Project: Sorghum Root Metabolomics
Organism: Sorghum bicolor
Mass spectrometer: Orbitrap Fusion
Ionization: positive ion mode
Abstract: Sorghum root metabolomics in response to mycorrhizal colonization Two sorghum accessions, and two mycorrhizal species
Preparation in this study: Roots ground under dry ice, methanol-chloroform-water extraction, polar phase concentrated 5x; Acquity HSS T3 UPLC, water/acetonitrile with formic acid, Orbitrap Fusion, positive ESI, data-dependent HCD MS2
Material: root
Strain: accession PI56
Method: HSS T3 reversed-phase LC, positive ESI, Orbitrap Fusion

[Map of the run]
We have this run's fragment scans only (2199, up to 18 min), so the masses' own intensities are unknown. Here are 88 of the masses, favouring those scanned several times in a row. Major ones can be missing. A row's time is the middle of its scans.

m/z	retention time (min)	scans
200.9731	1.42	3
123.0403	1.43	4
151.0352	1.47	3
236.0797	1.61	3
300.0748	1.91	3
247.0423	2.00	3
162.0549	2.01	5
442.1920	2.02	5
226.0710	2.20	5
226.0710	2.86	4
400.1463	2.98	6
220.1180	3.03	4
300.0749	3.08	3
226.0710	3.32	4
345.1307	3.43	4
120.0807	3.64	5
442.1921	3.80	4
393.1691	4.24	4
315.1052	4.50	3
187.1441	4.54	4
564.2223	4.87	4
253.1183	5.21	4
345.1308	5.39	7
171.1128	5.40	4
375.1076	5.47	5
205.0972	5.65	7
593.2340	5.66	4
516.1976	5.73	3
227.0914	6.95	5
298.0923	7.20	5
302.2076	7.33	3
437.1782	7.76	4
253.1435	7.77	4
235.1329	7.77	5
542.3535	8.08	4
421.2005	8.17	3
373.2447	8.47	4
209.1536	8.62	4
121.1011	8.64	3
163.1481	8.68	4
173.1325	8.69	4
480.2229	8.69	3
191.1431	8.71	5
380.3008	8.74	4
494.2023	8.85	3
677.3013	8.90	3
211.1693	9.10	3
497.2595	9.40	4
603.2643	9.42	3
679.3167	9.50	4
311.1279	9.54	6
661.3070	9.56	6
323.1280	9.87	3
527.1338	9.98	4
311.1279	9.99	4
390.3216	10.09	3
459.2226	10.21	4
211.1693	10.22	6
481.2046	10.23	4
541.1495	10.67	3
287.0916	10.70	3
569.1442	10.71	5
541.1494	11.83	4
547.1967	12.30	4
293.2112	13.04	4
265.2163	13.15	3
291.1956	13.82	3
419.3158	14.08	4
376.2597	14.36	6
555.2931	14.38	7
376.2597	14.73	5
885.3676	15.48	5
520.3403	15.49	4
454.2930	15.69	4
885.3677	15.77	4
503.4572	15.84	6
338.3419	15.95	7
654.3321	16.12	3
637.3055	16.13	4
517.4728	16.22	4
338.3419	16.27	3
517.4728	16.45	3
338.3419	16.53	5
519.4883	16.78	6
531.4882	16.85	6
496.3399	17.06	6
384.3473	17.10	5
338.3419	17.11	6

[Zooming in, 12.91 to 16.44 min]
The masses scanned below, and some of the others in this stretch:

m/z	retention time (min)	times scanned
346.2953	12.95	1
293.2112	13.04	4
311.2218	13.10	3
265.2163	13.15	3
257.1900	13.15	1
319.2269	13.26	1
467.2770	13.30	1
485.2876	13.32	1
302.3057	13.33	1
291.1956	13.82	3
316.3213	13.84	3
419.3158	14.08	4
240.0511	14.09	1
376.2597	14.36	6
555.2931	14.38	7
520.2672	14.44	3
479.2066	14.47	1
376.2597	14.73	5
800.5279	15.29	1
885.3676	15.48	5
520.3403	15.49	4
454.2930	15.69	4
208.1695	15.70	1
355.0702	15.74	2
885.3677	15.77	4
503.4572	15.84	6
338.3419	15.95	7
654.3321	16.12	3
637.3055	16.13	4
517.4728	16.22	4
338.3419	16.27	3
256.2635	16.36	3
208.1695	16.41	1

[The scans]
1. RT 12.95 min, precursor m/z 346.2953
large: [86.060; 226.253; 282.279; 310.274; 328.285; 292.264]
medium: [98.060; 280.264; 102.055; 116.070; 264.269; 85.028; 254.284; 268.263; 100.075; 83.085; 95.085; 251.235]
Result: Likely formula C19H39NO4 ([M+H]+, ion C19H40NO4+). Confidence 0.97.
Fragment ions:
  83.085 C6H11+
  85.028 C4H5O2+
  86.060 C4H8NO+
  95.085 C7H11+
  98.060 C5H8NO+
  100.075 C5H10NO+
  102.055 C4H8NO2+
  116.070 C5H10NO2+
  226.253 C15H32N+
  251.235 C17H31O+
  254.284 C17H36N+ loss of C2H4O4
  268.263 C17H34NO+ loss of C2H6O3
  282.279 C18H36NO+ loss of CH2O2 + H2O
Structure candidates for C19H39NO4 [M+H]+, most likely first:
  CCCCCCCCCCCCCC(O)C1NC(CO)C(O)C1O: 0.41
  2-(hydroxymethyl)-1-tridecylpiperidine-3,4,5-triol, CCCCCCCCCCCCCN1CC(O)C(O)C(O)C1CO: 0.05
  batzellaside C, CCCCCCCCCCCC(O)CC1CC(O)C(O)C(CO)N1: 0.04
  CCCCCCCCCCCCC(O)C1C(O)C(O)C(CO)N1C (in silico): 0.03
  none of these: 0.47

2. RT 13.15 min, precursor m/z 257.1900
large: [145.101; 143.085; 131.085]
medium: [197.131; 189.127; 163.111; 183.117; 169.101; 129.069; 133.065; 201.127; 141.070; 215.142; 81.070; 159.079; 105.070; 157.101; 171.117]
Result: The ion is C18H25O+. Confidence 0.99.
Fragment ions:
  81.070 C6H9+
  105.070 C8H9+
  129.069 C10H9+
  131.085 C10H11+
  133.065 C9H9O+
  141.070 C11H9+
  143.085 C11H11+
  145.101 C11H13+
  157.101 C12H13+
  159.079 C11H11O+ loss of C7H14
  163.111 C11H15O+ loss of C7H10
  169.101 C13H13+ loss of C5H12O
  171.117 C13H15+ loss of C5H10O
  183.117 C14H15+ loss of C4H10O
  189.127 C13H17O+ loss of C5H8
  197.131 C15H17+ loss of C3H8O
  201.127 C14H17O+ loss of C4H8
  215.142 C15H19O+ loss of C3H6

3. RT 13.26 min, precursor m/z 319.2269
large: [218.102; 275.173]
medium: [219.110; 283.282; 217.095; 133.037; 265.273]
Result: Ion formula probably C20H31O3+. Some main peaks are unassigned, so the spectrum may be mixed.

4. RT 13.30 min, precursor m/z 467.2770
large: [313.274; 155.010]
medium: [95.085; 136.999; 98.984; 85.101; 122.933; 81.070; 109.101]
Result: The ion is C22H44O8P+. Confidence 0.95.
Fragment ions:
  81.070 C6H9+
  85.101 C6H13+
  95.085 C7H11+
  98.984 H4O4P+
  109.101 C8H13+
  136.999 C3H6O4P+
  155.010 C3H8O5P+
  313.274 C19H37O3+

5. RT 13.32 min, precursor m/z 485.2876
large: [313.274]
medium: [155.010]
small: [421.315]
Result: Tentatively the lipid LPG 16:0 (C22H45O9P, [M+H]+). Confidence 0.68.
Fragment ions:
  155.010 C3H8O5P+
  313.274 C19H37O3+

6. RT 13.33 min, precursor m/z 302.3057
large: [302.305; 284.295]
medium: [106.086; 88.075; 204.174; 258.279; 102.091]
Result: The ion is C18H40NO2+. Confidence 1.00.
Fragment ions:
  258.279 C16H36NO+ loss of C2H4O
  284.295 C18H38NO+ loss of H2O
  302.305 C18H40NO2+ precursor

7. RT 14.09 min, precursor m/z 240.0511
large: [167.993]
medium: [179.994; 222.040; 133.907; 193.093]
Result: Likely formula C11H13NOS2 ([M+H]+, ion C11H14NOS2+). Confidence 0.93.
Fragment ions:
  167.993 C7H6NS2+ loss of C4H8O
  179.994 C8H6NS2+ loss of C3H8O
  222.040 C11H12NS2+ loss of H2O

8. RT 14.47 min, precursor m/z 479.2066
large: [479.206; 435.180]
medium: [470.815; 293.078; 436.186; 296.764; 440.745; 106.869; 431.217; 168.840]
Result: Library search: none. Tentative formulas, best first: C28H31O7+ 0.53. Top candidate: [M+H]+ of C28H30O7.

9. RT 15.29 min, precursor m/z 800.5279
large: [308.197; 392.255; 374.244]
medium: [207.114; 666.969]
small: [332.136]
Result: Likely formula C21H33N3O4 ([2M+NH4]+, ion C42H70N7O8+). This ion alone may not settle the call. Confidence 0.75.
Fragment ions:
  308.197 C18H28O4+•
  392.255 C22H30N7+

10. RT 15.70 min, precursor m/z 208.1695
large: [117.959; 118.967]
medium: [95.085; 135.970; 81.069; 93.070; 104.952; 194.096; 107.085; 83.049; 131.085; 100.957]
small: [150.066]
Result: Ion formula probably C13H22NO+. The call may need more than this one scan. Some main peaks are unassigned, so the spectrum may be mixed.

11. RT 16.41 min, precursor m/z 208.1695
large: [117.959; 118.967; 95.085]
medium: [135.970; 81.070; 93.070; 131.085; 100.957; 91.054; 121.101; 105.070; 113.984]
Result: Ion formula probably C13H22NO+. The call may need more than this one scan. Some main peaks are unassigned, so the spectrum may be mixed.

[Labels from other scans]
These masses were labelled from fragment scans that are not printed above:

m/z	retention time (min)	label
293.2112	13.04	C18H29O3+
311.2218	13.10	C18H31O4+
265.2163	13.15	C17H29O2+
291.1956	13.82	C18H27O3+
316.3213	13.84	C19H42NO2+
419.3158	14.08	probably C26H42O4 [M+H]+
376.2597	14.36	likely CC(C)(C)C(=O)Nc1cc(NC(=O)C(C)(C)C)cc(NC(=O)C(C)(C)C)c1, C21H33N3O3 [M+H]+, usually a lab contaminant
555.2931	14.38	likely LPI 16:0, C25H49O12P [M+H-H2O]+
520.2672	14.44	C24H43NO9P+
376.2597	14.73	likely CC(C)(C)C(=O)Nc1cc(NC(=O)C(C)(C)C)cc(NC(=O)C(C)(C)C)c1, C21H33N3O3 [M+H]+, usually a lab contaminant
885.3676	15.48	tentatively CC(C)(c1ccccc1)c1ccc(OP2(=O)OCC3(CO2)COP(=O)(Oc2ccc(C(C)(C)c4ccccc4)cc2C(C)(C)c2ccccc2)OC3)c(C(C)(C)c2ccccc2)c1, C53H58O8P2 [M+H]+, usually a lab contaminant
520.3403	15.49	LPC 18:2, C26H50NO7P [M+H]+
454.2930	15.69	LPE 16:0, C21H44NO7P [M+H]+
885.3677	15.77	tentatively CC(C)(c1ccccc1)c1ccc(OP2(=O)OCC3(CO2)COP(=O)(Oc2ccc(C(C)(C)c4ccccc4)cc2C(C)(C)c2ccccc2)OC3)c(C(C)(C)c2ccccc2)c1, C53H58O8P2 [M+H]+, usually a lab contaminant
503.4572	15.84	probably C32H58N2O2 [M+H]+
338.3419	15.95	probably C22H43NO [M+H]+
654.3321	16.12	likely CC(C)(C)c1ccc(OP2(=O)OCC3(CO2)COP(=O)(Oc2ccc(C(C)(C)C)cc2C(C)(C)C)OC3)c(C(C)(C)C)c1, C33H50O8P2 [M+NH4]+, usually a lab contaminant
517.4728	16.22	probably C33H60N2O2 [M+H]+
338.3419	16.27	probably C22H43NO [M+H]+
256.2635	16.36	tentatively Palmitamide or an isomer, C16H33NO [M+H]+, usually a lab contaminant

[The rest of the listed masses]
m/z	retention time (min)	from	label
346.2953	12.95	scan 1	probably C19H39NO4 [M+H]+
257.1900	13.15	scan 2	C18H25O+
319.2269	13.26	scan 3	tentatively C20H31O3+ (the spectrum may be mixed)
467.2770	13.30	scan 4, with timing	probably [M+H-H2O]+ of the molecule that gives 485.2876 (tentatively LPG 16:0)
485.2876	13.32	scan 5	tentatively LPG 16:0, C22H45O9P [M+H]+
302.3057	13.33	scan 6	C18H40NO2+
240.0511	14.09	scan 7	probably C11H13NOS2 [M+H]+
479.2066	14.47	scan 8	unlabelled
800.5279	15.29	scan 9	probably C21H33N3O4 [2M+NH4]+
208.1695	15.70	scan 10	tentatively C13H22NO+ (the spectrum may be mixed)
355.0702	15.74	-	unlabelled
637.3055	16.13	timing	probably [M+H]+ of the molecule that gives 654.3321 (C33H50O8P2), usually a lab contaminant
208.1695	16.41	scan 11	tentatively C13H22NO+ (the spectrum may be mixed)

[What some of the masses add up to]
- At 13.32 min, 2 masses probably come from one molecule, tentatively LPG 16:0 (C22H45O9P): 485.2876 [M+H]+ and 467.2770 [M+H-H2O]+.
- At 16.12 min, 2 masses probably come from one molecule, likely CC(C)(C)c1ccc(OP2(=O)OCC3(CO2)COP(=O)(Oc2ccc(C(C)(C)C)cc2C(C)(C)C)OC3)c(C(C)(C)C)c1 (C33H50O8P2), usually a lab contaminant: 654.3321 [M+NH4]+ and 637.3055 [M+H]+.